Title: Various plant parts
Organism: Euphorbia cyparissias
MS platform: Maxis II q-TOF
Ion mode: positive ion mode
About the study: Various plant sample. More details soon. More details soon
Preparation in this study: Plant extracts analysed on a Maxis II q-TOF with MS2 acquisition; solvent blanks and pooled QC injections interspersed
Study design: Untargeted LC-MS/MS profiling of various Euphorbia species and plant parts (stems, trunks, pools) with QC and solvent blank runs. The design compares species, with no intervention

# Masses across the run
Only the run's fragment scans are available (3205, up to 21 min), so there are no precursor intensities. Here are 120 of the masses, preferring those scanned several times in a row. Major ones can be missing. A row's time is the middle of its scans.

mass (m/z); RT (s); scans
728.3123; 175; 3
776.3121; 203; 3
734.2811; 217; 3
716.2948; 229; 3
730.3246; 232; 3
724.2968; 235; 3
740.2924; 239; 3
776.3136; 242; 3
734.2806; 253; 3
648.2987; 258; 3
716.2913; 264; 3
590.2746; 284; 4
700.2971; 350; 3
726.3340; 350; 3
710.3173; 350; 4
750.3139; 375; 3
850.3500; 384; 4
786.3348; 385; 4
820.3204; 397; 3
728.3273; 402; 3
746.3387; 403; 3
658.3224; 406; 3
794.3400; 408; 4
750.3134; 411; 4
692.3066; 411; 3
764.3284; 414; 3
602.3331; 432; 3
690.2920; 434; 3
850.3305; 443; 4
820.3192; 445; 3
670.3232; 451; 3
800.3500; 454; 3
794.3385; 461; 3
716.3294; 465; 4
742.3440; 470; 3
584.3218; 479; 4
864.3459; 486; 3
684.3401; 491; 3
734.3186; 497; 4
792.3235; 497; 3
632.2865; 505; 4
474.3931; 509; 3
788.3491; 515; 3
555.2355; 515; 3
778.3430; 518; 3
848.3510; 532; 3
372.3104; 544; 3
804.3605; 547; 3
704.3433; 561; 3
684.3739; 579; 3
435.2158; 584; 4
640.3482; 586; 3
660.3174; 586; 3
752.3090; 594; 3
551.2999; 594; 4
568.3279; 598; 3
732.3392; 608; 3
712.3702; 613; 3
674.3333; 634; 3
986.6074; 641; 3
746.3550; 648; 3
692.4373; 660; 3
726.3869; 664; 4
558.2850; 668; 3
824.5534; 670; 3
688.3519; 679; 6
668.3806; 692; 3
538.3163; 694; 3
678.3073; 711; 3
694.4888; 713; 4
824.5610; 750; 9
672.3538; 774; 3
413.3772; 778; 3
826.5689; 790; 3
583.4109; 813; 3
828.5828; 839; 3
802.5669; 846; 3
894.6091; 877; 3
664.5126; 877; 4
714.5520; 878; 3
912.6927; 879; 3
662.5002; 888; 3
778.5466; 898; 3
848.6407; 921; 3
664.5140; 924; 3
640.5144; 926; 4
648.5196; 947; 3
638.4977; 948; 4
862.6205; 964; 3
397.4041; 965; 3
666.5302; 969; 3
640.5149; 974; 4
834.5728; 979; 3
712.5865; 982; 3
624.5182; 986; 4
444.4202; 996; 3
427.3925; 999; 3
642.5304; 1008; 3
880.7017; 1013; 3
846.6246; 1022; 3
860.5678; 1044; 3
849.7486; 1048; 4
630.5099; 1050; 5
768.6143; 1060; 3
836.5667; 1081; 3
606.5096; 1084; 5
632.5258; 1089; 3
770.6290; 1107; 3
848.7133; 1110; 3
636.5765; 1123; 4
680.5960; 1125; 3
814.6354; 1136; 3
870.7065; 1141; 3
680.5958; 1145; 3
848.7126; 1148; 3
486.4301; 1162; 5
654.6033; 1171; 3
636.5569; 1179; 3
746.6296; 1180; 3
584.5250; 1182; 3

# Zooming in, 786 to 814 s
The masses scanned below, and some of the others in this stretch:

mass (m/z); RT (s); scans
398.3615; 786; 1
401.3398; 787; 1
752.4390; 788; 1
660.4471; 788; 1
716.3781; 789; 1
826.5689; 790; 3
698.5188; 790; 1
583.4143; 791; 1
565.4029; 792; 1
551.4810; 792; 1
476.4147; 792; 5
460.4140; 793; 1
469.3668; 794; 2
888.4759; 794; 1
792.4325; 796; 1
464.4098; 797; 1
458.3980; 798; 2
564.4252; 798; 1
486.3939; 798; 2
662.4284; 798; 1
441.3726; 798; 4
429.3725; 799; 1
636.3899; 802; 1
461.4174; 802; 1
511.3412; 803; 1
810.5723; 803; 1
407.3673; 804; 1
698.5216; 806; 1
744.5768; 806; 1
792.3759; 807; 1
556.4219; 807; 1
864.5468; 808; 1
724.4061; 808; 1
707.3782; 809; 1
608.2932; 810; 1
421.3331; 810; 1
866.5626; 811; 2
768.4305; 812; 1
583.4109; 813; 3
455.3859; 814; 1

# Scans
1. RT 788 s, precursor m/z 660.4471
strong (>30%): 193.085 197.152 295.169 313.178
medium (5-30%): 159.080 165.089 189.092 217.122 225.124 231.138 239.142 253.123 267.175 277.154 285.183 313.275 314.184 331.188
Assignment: Best ion formula, uncertain: C38H62NO8+. Confidence 0.50.
Assigned peaks:
159.080 = C11H11O+
189.092 = C12H13O2+
193.085 = C11H13O3+
197.152 = C12H21O2+
217.122 = C14H17O2+
231.138 = C15H19O2+
239.142 = C17H19O+
253.123 = C17H17O2+
267.175 = C19H23O+
285.183 = C19H25O2+
295.169 = C20H23O2+
313.178 = C20H25O3+
313.275 = C19H37O3+
331.188 = C20H27O4+

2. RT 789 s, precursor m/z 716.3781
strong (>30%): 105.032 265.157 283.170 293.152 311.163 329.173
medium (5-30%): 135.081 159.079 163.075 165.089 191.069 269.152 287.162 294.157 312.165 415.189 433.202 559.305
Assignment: Best ion formula, uncertain: C42H54NO9+. Confidence 0.58.
Assigned peaks:
105.032 = C7H5O+
135.081 = C9H11O+
163.075 = C10H11O2+
191.069 = C11H11O3+
265.157 = C19H21O+
269.152 = C18H21O2+
283.170 = C19H23O2+
287.162 = C18H23O3+
293.152 = C20H21O2+
311.163 = C20H23O3+
329.173 = C20H25O4+
415.189 = C27H27O4+
433.202 = C27H29O5+
559.305 = C35H43O6+

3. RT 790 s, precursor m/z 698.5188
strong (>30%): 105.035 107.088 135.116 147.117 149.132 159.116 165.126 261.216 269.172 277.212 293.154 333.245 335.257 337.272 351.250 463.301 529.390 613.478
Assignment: Small ions: 147.117 C11H15+. Formula: undetermined. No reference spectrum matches.

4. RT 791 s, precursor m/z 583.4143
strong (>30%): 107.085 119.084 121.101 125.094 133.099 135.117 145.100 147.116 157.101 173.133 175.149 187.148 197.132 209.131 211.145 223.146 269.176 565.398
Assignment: Small ions: 173.133 C13H17+, 147.116 C11H15+, 135.117 C10H15+, 121.101 C9H13+, 107.085 C8H11+. Formula: undetermined. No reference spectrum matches.

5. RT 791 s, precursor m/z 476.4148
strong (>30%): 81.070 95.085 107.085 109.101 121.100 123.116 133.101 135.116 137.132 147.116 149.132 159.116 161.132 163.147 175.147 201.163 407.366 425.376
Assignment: Small ions: 149.132 C11H17+, 137.132 C10H17+, 135.116 C10H15+, 109.101 C8H13+, 95.085 C7H11+, 81.070 C6H9+. Formula: undetermined. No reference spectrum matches.

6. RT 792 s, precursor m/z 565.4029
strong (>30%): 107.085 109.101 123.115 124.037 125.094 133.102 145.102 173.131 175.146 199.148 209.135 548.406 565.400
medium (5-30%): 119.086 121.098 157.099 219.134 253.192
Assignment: The ion is C40H53O2+. Another ion of the same compound would help confirm this.

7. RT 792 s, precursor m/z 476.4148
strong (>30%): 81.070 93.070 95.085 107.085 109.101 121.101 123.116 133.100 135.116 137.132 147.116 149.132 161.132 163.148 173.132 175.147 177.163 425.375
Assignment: Small ions: 163.148 C12H19+, 147.116 C11H15+, 109.101 C8H13+, 107.085 C8H11+, 95.085 C7H11+, 93.070 C7H9+, 81.070 C6H9+. Formula: undetermined. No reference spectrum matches.

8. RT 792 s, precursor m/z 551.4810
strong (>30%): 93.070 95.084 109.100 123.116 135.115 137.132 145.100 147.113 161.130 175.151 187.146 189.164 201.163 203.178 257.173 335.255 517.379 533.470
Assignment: Neutral losses: H2O to 533.470. Small ions: 93.070 C7H9+. Candidate ion formulas, none certain: C33H63N2O4+, score 0.20. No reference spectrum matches.

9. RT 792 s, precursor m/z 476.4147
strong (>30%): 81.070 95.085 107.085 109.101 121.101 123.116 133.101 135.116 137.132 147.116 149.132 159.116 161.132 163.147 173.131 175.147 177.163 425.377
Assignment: Small ions: 161.132 C12H17+, 159.116 C12H15+, 149.132 C11H17+, 133.101 C10H13+, 109.101 C8H13+, 107.085 C8H11+, 95.085 C7H11+, 81.070 C6H9+. Formula: undetermined. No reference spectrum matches.

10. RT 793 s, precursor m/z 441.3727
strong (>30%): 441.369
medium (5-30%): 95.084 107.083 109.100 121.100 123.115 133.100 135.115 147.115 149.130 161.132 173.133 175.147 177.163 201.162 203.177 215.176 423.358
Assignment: The ion is C30H49O2+. A better scan would help confirm this.

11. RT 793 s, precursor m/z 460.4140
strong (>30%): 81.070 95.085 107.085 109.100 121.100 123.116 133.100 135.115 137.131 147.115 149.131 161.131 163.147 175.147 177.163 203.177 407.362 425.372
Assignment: Best ion formula, uncertain: C30H54NO2+. Another ion of the same compound would help confirm this.

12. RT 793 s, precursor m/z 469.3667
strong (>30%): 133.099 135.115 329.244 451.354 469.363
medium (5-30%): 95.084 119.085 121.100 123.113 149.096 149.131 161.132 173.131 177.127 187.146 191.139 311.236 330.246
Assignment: Small ions: 161.132 C12H17+, 119.085 C9H11+. Formula: undetermined. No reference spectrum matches.

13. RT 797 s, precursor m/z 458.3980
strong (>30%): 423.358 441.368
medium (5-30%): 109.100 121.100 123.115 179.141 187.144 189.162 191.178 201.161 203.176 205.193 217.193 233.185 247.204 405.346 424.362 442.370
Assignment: The ion is C30H52NO2+. Another ion of the same compound would help confirm this.

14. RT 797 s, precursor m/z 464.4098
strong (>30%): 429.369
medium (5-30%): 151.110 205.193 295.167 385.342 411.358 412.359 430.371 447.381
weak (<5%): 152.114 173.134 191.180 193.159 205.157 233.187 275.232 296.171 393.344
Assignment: The ion is C29H54NO3+. A better scan would help confirm this.

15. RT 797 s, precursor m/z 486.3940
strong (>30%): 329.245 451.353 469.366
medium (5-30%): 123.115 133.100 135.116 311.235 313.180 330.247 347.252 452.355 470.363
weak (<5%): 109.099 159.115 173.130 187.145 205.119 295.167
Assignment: Best ion formula, uncertain: C31H52NO3+. Another ion of the same compound would help confirm this.

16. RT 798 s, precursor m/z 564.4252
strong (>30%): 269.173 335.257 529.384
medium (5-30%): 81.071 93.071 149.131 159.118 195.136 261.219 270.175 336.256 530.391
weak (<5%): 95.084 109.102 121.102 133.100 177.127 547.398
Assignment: Best ion formula, uncertain: C33H58NO6+.
Assigned peaks:
81.071 = C6H9+
93.071 = C7H9+
149.131 = C11H17+
159.118 = C12H15+
269.173 = C15H25O4+
335.257 = C21H35O3+
529.384 = C33H53O5+ loss of H2O + NH3

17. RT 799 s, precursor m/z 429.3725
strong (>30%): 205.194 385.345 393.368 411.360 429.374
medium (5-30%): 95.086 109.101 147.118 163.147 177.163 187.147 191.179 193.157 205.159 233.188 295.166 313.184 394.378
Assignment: Likely formula C29H48O2 ([M+H]+, ion C29H49O2+). Confidence 0.83.
Assigned peaks:
95.086 = C7H11+
109.101 = C8H13+
163.147 = C12H19+
177.163 = C13H21+
187.147 = C14H19+
191.179 = C14H23+
205.159 = C14H21O+
205.194 = C15H25+
385.345 = C27H45O+ loss of C2H4O
411.360 = C29H47O+ loss of H2O
429.374 = C29H49O2+ (precursor)

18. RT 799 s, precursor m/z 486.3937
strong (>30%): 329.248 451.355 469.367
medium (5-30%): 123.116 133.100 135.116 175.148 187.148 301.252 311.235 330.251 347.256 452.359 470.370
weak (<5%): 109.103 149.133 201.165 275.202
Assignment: The ion is C31H52NO3+. Confidence 1.00.
Assigned peaks:
123.116 = C9H15+
135.116 = C10H15+
149.133 = C11H17+
175.148 = C13H19+
187.148 = C14H19+
201.165 = C15H21+
301.252 = C21H33O+
311.235 = C22H31O+
329.248 = C22H33O2+
347.256 = C22H35O3+
451.355 = C31H47O2+ loss of H2O + NH3
469.367 = C31H49O3+ loss of NH3

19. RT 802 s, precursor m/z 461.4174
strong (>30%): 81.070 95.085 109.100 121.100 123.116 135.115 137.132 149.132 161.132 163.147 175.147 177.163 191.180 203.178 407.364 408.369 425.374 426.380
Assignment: Neutral losses: H2O + NH3 to 426.380. Small ions: 161.132 C12H17+, 137.132 C10H17+, 123.116 C9H15+, 95.085 C7H11+, 81.070 C6H9+. Formula: undetermined. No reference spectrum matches.

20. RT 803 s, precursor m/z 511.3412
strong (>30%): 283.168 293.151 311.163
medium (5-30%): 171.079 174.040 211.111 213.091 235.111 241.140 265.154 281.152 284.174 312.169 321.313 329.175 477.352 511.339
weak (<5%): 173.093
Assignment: Best ion formula, uncertain: C32H47O5+. Confidence 0.84.
Assigned peaks:
171.079 = C12H11O+
211.111 = C15H15O+
213.091 = C14H13O2+
235.111 = C17H15O+
281.152 = C19H21O2+
283.168 = C19H23O2+
311.163 = C20H23O3+
321.313 = C22H41O+
329.175 = C20H25O4+
511.339 = C32H47O5+ (precursor)

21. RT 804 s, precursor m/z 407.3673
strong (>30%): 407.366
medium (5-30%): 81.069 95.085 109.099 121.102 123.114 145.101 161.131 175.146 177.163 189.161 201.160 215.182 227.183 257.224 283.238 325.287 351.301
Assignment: Best ion formula, uncertain: C30H47+.

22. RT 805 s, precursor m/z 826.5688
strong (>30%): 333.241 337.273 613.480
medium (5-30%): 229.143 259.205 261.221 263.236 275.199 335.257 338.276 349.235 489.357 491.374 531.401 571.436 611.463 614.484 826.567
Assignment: Formula: undetermined. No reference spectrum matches.

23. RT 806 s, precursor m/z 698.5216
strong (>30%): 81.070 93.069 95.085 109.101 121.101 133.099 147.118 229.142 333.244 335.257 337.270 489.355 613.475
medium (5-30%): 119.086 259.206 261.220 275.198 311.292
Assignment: Small ions: 147.118 C11H15+, 121.101 C9H13+, 119.086 C9H11+, 109.101 C8H13+, 81.070 C6H9+. Formula: undetermined. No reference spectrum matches.

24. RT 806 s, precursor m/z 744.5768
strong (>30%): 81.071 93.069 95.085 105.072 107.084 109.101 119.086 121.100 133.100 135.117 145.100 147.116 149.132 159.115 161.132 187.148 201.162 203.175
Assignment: Best ion formula, uncertain: C45H78NO7+. Confidence 0.67.
Assigned peaks:
93.069 = C7H9+
95.085 = C7H11+
109.101 = C8H13+
119.086 = C9H11+
121.100 = C9H13+
135.117 = C10H15+
145.100 = C11H13+
147.116 = C11H15+
149.132 = C11H17+
161.132 = C12H17+
187.148 = C14H19+
201.162 = C15H21+

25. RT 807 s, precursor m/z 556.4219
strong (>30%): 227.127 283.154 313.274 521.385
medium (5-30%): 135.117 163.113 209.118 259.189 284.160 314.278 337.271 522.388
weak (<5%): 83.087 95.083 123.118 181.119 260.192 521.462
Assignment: Best ion formula, uncertain: C31H58NO7+.
Assigned peaks:
135.117 = C10H15+
163.113 = C11H15O+
209.118 = C12H17O3+
227.127 = C12H19O4+
259.189 = C14H27O4+
283.154 = C15H23O5+
313.274 = C19H37O3+
521.385 = C31H53O6+ loss of H2O + NH3

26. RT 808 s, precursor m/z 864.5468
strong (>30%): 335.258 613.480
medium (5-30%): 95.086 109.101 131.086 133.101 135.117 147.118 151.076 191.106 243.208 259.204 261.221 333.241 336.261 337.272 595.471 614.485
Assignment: Small ions: 135.117 C10H15+, 133.101 C10H13+, 131.086 C10H11+, 95.086 C7H11+. Formula: undetermined. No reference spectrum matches.

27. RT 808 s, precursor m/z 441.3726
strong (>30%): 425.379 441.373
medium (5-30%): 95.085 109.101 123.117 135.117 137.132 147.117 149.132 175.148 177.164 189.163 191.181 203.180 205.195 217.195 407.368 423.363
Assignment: The ion is C30H49O2+. Confidence 1.00.
Assigned peaks:
95.085 = C7H11+
109.101 = C8H13+
123.117 = C9H15+
135.117 = C10H15+
137.132 = C10H17+
147.117 = C11H15+
149.132 = C11H17+
175.148 = C13H19+
177.164 = C13H21+
189.163 = C14H21+
191.181 = C14H23+
203.180 = C15H23+
205.195 = C15H25+
217.195 = C16H25+
423.363 = C30H47O+ loss of H2O
441.373 = C30H49O2+ (precursor)

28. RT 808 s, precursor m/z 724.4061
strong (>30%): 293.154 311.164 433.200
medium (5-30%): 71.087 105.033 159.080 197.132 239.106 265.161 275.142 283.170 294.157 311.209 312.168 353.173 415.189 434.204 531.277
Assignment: Small ions: 71.087 C5H11+. Candidate ion formulas, none certain: C41H58NO10+, score 0.14. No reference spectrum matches.

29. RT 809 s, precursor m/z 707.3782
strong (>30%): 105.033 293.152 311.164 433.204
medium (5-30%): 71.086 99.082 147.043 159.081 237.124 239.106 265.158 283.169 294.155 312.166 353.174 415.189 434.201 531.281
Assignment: Small ions: 71.086 C5H11+. Formula: undetermined. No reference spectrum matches.

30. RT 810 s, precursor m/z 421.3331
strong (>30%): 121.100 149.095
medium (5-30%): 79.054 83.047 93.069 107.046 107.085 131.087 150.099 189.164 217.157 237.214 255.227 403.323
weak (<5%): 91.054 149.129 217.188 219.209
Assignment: Candidate ion formulas, none certain: C26H45O4+, score 0.80. If C26H45O4+: fragments: 403.323 C26H43O3+, 219.209 C16H27+, 189.164 C14H21+, 149.095 C10H13O+, 131.087 C10H11+, 121.100 C9H13+, 107.085 C8H11+, 93.069 C7H9+, 91.054 C7H7+, 79.054 C6H7+. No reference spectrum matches.

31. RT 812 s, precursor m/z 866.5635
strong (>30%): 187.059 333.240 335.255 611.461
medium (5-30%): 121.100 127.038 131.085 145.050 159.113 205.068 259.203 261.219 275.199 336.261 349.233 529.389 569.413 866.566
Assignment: Formula: undetermined. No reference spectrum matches.

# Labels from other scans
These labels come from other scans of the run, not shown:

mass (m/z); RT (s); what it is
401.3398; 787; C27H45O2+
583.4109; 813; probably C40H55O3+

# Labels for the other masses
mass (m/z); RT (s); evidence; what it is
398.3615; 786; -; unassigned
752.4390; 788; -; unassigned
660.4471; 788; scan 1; tentatively C38H62NO8+
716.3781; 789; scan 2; tentatively C42H54NO9+
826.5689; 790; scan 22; unassigned
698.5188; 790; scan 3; unassigned
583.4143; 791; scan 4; unassigned
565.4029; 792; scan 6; probably C40H53O2+
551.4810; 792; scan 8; unassigned
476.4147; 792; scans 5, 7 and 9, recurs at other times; unassigned (perhaps background, or a peak's tail)
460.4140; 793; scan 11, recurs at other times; tentatively C30H54NO2+ (perhaps background, or a peak's tail)
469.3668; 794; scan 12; unassigned
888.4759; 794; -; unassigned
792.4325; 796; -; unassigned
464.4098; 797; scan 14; probably C29H54NO3+
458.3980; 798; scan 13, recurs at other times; probably C30H52NO2+ (perhaps background, or a peak's tail)
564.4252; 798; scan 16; tentatively C33H58NO6+
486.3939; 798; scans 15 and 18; tentatively C31H52NO3+
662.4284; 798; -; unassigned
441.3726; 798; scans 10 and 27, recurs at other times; probably C30H49O2+ (perhaps background, or a peak's tail)
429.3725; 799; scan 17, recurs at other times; probably C29H48O2 [M+H]+ (perhaps background, or a peak's tail)
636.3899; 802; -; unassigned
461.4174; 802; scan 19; unassigned
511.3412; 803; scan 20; tentatively C32H47O5+
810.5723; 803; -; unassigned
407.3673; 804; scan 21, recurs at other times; tentatively C30H47+ (perhaps background, or a peak's tail)
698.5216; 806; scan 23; unassigned
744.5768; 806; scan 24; tentatively C45H78NO7+
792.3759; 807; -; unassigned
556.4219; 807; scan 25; tentatively C31H58NO7+
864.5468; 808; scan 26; unassigned
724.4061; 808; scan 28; unassigned
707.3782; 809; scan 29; unassigned
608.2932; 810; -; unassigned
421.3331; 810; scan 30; unassigned
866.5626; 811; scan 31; unassigned
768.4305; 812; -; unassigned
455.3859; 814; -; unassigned